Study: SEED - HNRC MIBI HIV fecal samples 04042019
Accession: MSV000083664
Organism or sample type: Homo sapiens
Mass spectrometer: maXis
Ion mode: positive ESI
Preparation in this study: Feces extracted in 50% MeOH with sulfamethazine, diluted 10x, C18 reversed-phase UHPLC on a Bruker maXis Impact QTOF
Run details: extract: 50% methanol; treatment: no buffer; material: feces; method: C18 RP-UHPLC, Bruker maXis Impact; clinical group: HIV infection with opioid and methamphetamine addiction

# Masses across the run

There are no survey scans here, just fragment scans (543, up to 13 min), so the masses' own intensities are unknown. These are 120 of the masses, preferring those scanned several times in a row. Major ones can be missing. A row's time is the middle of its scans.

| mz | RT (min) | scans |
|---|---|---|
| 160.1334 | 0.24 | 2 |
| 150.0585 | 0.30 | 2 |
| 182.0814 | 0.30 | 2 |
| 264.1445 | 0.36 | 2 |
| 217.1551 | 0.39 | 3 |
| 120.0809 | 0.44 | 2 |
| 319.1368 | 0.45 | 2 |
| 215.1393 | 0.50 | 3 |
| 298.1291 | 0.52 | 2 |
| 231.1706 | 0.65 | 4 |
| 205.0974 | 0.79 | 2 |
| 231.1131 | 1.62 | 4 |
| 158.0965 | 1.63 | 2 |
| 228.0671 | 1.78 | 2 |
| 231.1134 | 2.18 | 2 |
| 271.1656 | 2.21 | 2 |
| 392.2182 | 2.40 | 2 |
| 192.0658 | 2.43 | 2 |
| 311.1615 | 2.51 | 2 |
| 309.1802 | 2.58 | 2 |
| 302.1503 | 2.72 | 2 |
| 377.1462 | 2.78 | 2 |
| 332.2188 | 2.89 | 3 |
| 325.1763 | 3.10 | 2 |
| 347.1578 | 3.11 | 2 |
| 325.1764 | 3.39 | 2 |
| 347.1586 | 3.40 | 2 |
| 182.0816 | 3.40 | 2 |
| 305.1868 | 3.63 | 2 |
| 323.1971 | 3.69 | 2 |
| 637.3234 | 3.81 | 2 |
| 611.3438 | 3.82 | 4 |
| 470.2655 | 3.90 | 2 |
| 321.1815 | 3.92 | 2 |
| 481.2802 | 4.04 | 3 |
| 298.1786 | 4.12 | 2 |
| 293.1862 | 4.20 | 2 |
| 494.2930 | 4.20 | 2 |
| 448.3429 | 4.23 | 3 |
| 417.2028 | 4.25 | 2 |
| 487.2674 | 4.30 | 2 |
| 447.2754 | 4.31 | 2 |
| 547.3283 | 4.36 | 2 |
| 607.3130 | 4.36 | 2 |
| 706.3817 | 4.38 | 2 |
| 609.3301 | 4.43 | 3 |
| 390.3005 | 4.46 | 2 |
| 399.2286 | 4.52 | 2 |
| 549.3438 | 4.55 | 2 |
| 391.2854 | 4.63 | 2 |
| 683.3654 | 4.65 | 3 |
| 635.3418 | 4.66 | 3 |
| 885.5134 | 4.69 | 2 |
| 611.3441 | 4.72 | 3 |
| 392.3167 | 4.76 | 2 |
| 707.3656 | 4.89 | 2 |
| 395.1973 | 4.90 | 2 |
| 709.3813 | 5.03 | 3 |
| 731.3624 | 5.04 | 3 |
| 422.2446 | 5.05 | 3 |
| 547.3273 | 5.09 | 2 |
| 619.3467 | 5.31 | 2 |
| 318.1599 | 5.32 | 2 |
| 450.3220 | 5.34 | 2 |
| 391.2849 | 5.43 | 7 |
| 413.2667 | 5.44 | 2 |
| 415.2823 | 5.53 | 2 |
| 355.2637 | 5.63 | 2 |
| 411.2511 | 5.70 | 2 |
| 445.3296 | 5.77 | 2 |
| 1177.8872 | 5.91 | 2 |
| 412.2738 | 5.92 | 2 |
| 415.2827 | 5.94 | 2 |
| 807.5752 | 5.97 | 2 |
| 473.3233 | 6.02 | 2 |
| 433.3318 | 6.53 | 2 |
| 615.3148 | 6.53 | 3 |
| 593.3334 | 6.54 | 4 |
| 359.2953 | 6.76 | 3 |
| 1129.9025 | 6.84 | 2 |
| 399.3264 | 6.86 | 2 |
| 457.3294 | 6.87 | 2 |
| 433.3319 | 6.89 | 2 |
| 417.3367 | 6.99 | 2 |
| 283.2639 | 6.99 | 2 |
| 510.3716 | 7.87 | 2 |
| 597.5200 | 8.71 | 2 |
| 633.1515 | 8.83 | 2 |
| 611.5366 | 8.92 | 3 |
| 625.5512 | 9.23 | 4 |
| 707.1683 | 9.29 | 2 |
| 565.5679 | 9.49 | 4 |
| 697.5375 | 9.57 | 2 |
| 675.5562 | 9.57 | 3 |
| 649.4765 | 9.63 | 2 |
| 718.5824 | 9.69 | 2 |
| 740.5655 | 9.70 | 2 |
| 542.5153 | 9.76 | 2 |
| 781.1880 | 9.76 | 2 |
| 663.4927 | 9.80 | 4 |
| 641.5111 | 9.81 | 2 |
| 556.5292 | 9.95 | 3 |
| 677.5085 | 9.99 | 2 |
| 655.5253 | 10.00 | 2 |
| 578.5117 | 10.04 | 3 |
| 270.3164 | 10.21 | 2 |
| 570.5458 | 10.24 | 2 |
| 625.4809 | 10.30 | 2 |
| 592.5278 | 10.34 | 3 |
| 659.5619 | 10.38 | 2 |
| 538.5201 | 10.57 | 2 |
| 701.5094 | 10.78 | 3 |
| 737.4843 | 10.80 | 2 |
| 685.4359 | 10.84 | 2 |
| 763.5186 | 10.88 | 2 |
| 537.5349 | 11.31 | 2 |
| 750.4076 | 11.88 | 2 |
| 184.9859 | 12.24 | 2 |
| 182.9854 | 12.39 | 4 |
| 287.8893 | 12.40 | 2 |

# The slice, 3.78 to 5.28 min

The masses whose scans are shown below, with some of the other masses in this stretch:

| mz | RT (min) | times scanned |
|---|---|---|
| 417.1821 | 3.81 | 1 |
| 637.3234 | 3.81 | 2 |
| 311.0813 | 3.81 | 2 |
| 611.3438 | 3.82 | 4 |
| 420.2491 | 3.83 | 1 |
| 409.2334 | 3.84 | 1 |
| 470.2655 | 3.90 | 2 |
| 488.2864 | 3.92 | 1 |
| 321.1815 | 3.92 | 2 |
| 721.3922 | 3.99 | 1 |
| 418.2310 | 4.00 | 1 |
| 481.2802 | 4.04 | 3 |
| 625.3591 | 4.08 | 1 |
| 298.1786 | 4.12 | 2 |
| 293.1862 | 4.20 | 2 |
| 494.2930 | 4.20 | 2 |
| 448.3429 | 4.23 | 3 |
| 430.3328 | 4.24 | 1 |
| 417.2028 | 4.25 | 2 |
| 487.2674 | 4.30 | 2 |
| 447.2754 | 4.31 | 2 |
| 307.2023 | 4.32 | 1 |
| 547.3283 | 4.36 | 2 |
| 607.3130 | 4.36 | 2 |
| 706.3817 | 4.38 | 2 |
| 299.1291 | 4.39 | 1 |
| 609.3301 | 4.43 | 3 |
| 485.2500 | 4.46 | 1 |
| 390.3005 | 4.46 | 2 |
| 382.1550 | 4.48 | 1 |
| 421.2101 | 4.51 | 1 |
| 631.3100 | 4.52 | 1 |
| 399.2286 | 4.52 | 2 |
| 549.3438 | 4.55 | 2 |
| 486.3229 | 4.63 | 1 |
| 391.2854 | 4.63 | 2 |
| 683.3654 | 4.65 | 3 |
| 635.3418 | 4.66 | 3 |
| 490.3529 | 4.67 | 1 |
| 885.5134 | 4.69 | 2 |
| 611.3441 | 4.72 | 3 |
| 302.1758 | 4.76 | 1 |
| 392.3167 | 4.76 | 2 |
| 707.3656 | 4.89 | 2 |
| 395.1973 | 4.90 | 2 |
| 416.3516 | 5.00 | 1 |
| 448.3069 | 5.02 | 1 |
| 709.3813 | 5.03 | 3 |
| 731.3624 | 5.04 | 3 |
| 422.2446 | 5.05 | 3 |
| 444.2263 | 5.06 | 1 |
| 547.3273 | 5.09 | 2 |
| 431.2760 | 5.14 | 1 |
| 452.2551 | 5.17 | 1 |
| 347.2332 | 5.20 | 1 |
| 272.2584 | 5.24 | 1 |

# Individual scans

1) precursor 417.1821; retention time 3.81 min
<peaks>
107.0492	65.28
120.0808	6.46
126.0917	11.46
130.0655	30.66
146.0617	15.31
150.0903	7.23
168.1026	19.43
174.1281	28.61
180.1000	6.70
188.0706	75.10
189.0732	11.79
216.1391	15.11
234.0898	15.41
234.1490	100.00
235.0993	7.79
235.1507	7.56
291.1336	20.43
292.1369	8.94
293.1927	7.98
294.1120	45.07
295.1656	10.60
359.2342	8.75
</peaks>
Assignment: Likely formula C25H24N2O4 ([M+H]+, ion C25H25N2O4+). A better scan would help confirm this.
Assigned peaks:
- 107.0492 C7H7O+
- 120.0808 C8H10N+
- 126.0917 C7H12NO+
- 130.0655 C9H8N+
- 168.1026 C9H14NO2+
- 174.1281 C12H16N+
- 188.0706 C11H10NO2+
- 216.1391 C14H18NO+
- 234.0898 C13H14O4+•
- 291.1336 C15H19N2O4+
- 294.1120 C18H16NO3+

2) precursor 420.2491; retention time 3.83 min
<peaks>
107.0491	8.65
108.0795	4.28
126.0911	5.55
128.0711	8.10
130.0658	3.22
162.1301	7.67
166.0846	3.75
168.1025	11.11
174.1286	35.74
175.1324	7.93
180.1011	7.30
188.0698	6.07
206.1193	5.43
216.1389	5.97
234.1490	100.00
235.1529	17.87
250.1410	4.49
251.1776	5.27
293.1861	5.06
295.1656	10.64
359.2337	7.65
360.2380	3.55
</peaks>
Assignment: Best ion formula, uncertain: C22H34N3O5+.
Assigned peaks:
- 107.0491 C7H7O+
- 126.0911 C7H12NO+
- 128.0711 C6H10NO2+
- 168.1025 C9H14NO2+
- 174.1286 C12H16N+
- 216.1389 C14H18NO+
- 234.1490 C14H20NO2+
- 250.1410 C9H20N3O5+
- 293.1861 C16H25N2O3+
- 295.1656 C15H23N2O4+
- 359.2337 C21H31N2O3+ loss of CH3NO2

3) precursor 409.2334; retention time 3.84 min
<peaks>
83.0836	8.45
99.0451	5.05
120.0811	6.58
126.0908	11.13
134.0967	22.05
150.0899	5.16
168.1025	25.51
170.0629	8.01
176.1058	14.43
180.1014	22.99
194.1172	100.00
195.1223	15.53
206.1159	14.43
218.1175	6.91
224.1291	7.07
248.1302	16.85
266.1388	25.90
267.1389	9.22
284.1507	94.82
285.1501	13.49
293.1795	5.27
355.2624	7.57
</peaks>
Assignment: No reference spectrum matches. No confident formula. Low-mass fragments fit 168.1025 C9H14NO2+, 134.0967 C9H12N+, 120.0811 C8H10N+.

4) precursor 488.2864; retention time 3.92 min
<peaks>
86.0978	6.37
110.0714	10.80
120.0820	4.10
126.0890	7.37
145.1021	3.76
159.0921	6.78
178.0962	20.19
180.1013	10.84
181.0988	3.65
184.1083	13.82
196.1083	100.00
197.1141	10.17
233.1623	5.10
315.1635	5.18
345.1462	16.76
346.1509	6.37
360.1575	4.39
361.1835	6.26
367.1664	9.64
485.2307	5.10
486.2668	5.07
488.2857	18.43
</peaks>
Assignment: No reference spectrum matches. No confident formula. Low-mass fragments fit 159.0921 C10H11N2+, 110.0714 C5H8N3+.

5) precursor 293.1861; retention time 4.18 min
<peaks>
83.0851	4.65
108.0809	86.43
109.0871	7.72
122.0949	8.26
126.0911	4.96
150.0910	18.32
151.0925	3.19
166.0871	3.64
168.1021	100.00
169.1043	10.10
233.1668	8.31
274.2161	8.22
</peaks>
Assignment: Composition C16H25N2O3+; not identified further. A better scan would help confirm this.
Assigned peaks:
- 83.0851 C6H11+
- 108.0809 C7H10N+
- 126.0911 C7H12NO+
- 150.0910 C9H12NO+
- 168.1021 C9H14NO2+

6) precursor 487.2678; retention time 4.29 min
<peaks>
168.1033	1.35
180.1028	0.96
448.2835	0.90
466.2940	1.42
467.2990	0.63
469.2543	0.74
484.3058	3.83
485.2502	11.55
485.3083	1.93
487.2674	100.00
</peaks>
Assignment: Composition C26H40NaO7+; not identified further. Another ion of the same compound would help confirm this.

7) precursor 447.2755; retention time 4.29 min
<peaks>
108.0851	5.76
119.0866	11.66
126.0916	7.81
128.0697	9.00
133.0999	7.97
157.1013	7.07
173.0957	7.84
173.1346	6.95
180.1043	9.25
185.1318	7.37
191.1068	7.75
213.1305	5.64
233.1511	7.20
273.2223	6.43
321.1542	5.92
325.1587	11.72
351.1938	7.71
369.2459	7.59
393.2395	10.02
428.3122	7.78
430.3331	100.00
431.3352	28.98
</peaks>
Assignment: Best ion formula, uncertain: C26H39O6+. Another ion of the same compound would help confirm this. Much of the strong signal is not assigned to this ion.

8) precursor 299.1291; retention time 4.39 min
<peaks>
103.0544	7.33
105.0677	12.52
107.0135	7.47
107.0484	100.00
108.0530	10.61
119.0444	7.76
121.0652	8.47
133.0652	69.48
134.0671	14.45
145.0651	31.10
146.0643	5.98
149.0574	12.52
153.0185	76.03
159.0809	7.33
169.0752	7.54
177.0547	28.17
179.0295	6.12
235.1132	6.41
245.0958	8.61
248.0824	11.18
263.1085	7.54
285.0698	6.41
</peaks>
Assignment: Likely Enterolactone, O=C1OCC(Cc2cccc(O)c2)C1Cc1cccc(O)c1 (C18H18O4, [M+H]+). Likely class: Furanoid lignans.
Assigned peaks:
- 103.0544 C8H7+
- 107.0484 C7H7O+
- 121.0652 C8H9O+
- 133.0652 C9H9O+
- 145.0651 C10H9O+
- 153.0185 C7H5O4+
- 159.0809 C11H11O+
- 177.0547 C10H9O3+
- 245.0958 C18H13O+ loss of 3 H2O
Ranked candidates for C18H18O4 [M+H]+:
- Enterolactone, O=C1OCC(Cc2cccc(O)c2)C1Cc1cccc(O)c1, p=0.85
- something else, p=0.15

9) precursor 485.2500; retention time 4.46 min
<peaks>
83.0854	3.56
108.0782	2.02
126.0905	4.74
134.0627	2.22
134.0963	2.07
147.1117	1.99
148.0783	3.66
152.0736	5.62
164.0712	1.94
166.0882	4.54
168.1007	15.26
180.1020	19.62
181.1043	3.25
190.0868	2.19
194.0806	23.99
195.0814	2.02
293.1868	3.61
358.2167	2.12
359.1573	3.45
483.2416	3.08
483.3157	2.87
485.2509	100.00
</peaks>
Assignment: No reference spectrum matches. No confident formula. Low-mass fragments fit 134.0963 C9H12N+, 83.0854 C6H11+.

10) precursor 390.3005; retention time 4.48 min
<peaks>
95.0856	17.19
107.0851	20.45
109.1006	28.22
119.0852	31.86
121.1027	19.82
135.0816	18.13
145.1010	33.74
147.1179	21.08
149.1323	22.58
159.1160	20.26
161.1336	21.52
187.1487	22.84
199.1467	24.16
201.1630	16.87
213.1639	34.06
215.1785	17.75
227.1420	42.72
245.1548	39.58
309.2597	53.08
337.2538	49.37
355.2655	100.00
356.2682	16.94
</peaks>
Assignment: Composition C24H40NO3+; not identified further. A better scan would help confirm this.
Assigned peaks:
- 95.0856 C7H11+
- 107.0851 C8H11+
- 109.1006 C8H13+
- 119.0852 C9H11+
- 145.1010 C11H13+
- 147.1179 C11H15+
- 149.1323 C11H17+
- 161.1336 C12H17+
- 187.1487 C14H19+
- 213.1639 C16H21+
- 245.1548 C16H21O2+
- 337.2538 C24H33O+ loss of 2 H2O + NH3

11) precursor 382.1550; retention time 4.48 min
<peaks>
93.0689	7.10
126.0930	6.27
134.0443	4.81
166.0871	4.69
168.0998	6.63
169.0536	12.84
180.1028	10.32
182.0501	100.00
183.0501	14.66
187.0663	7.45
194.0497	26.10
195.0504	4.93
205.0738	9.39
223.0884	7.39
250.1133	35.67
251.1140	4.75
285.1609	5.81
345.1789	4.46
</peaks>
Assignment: Likely CSc1nc(NCC=C(C)C)c2ncn(C3OC(CO)C(O)C3O)c2n1 (C16H23N5O4S, [M+H]+). Likely class: Purine nucleosides.
Assigned peaks:
- 134.0443 C4H8NO4+
- 166.0871 C9H12NO2+
- 180.1028 C10H14NO2+
- 182.0501 C6H8N5S+
- 194.0497 C7H8N5S+
- 250.1133 C11H16N5S+
Ranked candidates for C16H23N5O4S [M+H]+:
- CSc1nc(NCC=C(C)C)c2ncn(C3OC(CO)C(O)C3O)c2n1, p=0.73
- something else, p=0.27

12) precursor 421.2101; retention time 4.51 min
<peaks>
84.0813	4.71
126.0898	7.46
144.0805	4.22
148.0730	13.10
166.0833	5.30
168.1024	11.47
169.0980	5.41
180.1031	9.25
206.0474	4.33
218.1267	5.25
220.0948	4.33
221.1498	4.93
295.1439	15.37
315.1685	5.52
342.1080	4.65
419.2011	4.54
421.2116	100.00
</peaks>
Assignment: Likely formula C23H30N2O4 ([M+Na]+, ion C23H30N2NaO4+). Another ion of the same compound would help confirm this.
Assigned peaks:
- 84.0813 C5H10N+
- 126.0898 C5H13NNaO+
- 144.0805 C10H10N+
- 148.0730 C7H11NNaO+
- 166.0833 C7H13NNaO2+
- 168.1024 C9H14NO2+
- 169.0980 C8H13N2O2+
- 180.1031 C10H14NO2+
- 220.0948 C10H15NNaO3+
- 221.1498 C9H21N2O4+
- 295.1439 C18H19N2O2+
- 315.1685 C16H24N2NaO3+
- 421.2116 precursor

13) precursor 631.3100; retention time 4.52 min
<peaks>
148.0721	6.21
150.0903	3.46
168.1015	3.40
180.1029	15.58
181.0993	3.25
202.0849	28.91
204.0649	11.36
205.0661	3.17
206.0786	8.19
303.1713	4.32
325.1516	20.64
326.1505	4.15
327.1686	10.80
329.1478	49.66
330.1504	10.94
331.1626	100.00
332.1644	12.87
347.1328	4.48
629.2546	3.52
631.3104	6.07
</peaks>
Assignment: Best ion formula, uncertain: C33H44N4NaO7+. Another ion of the same compound would help confirm this.
Assigned peaks:
- 148.0721 C4H10N3O3+
- 180.1029 C10H14NO2+
- 202.0849 C10H13NNaO2+
- 204.0649 C11H10NO3+
- 206.0786 C9H13NNaO3+
- 303.1713 C17H23N2O3+
- 325.1516 C14H21N4O5+
- 326.1505 C18H20N3O3+
- 327.1686 C17H24N2NaO3+
- 329.1478 C16H22N2NaO4+
- 347.1328 C14H20N4NaO5+
- 631.3104 precursor

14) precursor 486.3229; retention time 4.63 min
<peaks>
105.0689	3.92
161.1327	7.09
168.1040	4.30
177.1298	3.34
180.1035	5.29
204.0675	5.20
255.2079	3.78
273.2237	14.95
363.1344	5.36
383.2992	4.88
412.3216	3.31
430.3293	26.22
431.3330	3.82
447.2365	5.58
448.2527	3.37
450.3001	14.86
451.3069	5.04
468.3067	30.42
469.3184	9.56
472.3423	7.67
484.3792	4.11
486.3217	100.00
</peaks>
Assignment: Composition C29H44NO5+; not identified further. A better scan would help confirm this.

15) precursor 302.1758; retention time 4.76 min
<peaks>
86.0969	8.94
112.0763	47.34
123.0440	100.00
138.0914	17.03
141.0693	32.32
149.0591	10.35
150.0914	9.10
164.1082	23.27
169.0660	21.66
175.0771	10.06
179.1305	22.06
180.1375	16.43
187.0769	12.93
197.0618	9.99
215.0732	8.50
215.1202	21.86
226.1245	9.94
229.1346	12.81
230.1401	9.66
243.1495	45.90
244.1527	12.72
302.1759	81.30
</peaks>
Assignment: Likely formula C18H23NO3 ([M+H]+, ion C18H24NO3+). A better scan would help confirm this.
Assigned peaks:
- 86.0969 C5H12N+
- 112.0763 C6H10NO+
- 123.0440 C7H7O2+
- 138.0914 C8H12NO+
- 141.0693 C11H9+
- 149.0591 C9H9O2+
- 150.0914 C9H12NO+
- 164.1082 C10H14NO+
- 169.0660 C12H9O+
- 179.1305 C11H17NO+•
- 302.1759 precursor
Ranked candidates for C18H23NO3 [M+H]+:
- O=C(C=CC=CCCc1ccc(O)c(O)c1)N1CCCCC1 (in silico), p=0.14
- something else, p=0.86

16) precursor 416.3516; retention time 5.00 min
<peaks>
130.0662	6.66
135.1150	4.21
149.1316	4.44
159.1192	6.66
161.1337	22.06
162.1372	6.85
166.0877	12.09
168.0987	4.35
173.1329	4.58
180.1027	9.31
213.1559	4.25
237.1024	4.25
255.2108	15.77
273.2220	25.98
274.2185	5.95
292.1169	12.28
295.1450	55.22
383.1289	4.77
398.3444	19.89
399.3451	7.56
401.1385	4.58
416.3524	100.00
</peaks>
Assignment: Best ion formula, uncertain: C27H46NO2+. A better scan would help confirm this.

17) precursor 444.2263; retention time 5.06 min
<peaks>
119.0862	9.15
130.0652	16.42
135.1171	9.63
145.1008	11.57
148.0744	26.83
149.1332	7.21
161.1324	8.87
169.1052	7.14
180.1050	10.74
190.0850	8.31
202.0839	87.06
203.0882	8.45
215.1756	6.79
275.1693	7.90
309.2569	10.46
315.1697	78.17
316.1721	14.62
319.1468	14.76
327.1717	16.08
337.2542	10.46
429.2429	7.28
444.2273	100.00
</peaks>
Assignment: Best ion formula, uncertain: C25H31N3NaO3+.
Assigned peaks:
- 119.0862 C9H11+
- 130.0652 C9H8N+
- 135.1171 C10H15+
- 145.1008 C11H13+
- 148.0744 C7H11NNaO+
- 149.1332 C11H17+
- 161.1324 C12H17+
- 190.0850 C9H13NNaO2+
- 202.0839 C10H13NNaO2+
- 215.1756 C11H23N2O2+
- 444.2273 precursor

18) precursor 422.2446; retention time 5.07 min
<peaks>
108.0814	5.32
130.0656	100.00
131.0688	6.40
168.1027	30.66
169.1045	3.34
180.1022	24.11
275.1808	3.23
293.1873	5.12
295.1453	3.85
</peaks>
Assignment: Likely formula C25H31N3O3 ([M+H]+, ion C25H32N3O3+).
Assigned peaks:
- 108.0814 C7H10N+
- 130.0656 C9H8N+
- 168.1027 C9H14NO2+
- 180.1022 C10H14NO2+
- 293.1873 C16H25N2O3+

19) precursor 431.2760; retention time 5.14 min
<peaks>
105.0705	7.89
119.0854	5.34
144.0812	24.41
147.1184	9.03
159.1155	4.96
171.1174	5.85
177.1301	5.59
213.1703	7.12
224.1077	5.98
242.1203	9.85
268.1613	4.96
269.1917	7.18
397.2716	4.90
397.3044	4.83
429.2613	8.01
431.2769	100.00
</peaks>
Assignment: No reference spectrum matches. No confident formula. Low-mass fragments fit 171.1174 C13H15+, 144.0812 C10H10N+, 119.0854 C9H11+.

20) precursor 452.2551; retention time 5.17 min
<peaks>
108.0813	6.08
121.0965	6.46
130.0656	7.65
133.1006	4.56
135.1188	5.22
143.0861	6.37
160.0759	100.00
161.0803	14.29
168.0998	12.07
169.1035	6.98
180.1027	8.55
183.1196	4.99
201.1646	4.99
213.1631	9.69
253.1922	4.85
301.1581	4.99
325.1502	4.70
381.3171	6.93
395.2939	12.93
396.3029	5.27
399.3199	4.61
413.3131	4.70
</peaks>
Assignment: Best ion formula, uncertain: C26H34N3O4+.
Assigned peaks:
- 108.0813 C7H10N+
- 121.0965 C4H13N2O2+
- 130.0656 C9H8N+
- 133.1006 C10H13+
- 143.0861 C11H11+
- 160.0759 C10H10NO+
- 180.1027 C10H14NO2+
- 201.1646 C15H21+
- 213.1631 C16H21+
- 253.1922 C14H25N2O2+

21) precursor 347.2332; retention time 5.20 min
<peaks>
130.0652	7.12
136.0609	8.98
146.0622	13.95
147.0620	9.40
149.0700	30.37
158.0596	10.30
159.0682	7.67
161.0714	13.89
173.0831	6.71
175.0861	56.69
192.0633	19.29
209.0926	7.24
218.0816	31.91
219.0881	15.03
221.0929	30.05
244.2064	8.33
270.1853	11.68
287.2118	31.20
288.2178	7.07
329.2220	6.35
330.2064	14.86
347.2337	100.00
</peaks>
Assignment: Likely formula C20H30N2O3 ([M+H]+, ion C20H31N2O3+).
Assigned peaks:
- 130.0652 C9H8N+
- 158.0596 C10H8NO+
- 159.0682 C10H9NO+•
- 161.0714 C9H9N2O+
- 173.0831 C11H11NO+•
- 175.0861 C10H11N2O+
- 209.0926 C10H13N2O3+
- 218.0816 C12H12NO3+
- 221.0929 C11H13N2O3+
- 244.2064 C17H26N+
- 270.1853 C18H24NO+ loss of C2H7NO2
- 287.2118 C18H27N2O+ loss of C2H4O2
- 329.2220 C20H29N2O2+ loss of H2O
- 330.2064 C20H28NO3+ loss of NH3
- 347.2337 precursor

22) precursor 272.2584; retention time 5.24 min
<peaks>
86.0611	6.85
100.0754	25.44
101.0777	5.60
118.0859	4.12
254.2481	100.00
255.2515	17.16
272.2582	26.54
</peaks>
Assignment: Likely formula C16H33NO2 ([M+H]+, ion C16H34NO2+).
Assigned peaks:
- 86.0611 C4H8NO+
- 100.0754 C5H10NO+
- 118.0859 C5H12NO2+
- 254.2481 C16H32NO+ loss of H2O
- 272.2582 precursor
Ranked candidates for C16H33NO2 [M+H]+:
- CCCCCCCCCCCCN1CCOC(O)C1 (in silico), p=0.11
- something else, p=0.89

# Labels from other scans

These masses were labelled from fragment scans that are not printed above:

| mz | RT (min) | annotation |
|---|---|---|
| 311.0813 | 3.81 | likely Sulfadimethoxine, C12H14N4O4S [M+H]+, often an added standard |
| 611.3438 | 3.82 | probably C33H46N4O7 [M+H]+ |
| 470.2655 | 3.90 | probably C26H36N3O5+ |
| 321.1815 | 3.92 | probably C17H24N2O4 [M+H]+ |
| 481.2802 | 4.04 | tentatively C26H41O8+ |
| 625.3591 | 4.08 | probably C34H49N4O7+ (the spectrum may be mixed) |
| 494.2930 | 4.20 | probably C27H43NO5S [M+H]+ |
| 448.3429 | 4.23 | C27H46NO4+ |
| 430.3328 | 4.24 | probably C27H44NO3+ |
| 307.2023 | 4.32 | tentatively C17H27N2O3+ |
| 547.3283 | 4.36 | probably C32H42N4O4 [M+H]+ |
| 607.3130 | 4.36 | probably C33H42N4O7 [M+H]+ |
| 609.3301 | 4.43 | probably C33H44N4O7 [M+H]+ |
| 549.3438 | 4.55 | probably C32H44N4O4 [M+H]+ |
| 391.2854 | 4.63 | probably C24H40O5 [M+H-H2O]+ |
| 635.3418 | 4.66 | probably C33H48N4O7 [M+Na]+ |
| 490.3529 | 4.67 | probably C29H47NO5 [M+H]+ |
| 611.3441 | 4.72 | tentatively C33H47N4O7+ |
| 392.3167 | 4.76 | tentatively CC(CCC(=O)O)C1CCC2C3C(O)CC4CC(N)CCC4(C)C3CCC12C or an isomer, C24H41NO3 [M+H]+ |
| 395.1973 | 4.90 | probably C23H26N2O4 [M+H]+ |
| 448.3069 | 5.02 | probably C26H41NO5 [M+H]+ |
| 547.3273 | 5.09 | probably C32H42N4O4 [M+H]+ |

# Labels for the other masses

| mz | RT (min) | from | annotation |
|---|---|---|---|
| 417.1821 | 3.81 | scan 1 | probably C25H24N2O4 [M+H]+ |
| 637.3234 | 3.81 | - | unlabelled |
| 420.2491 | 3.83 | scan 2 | tentatively C22H34N3O5+ |
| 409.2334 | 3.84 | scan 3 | unlabelled |
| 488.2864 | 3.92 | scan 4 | unlabelled |
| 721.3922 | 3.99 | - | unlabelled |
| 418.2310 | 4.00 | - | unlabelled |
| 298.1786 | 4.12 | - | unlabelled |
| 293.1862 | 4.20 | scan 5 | probably C16H25N2O3+ |
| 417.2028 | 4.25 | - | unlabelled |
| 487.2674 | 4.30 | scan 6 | probably C26H40NaO7+ |
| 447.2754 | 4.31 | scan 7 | tentatively C26H39O6+ (the spectrum may be mixed) |
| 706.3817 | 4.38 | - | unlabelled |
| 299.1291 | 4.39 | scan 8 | likely Enterolactone, C18H18O4 [M+H]+ |
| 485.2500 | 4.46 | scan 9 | unlabelled |
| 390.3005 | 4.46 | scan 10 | probably C24H40NO3+ |
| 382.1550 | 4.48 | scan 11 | likely CSc1nc(NCC=C(C)C)c2ncn(C3OC(CO)C(O)C3O)c2n1, C16H23N5O4S [M+H]+ |
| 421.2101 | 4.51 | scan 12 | probably C23H30N2O4 [M+Na]+ |
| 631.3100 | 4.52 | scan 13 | tentatively C33H44N4NaO7+ |
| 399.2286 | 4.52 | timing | probably [M+H]+ of the molecule that gives 421.2101 (C23H30N2O4) |
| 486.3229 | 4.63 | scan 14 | probably C29H44NO5+ |
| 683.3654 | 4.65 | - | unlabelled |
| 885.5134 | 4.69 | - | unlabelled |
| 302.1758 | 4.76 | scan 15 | probably C18H23NO3 [M+H]+ |
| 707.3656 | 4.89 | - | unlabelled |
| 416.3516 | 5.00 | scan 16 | tentatively C27H46NO2+ |
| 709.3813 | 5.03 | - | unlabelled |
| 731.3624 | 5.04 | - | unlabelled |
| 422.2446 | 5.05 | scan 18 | probably C25H31N3O3 [M+H]+ |
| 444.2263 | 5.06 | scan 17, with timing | probably [M+Na]+ of the molecule that gives 422.2446 (C25H31N3O3) |
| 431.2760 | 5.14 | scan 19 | unlabelled |
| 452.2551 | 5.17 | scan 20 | tentatively C26H34N3O4+ |
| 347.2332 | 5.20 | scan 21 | probably C20H30N2O3 [M+H]+ |
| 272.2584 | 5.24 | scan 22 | probably C16H33NO2 [M+H]+ |

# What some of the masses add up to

- At 4.51 min, 2 masses probably come from one molecule, C23H30N2O4: 421.2101 [M+Na]+ and 399.2286 [M+H]+.
- At 5.05 min, 2 masses probably come from one molecule, C25H31N3O3: 422.2446 [M+H]+ and 444.2263 [M+Na]+.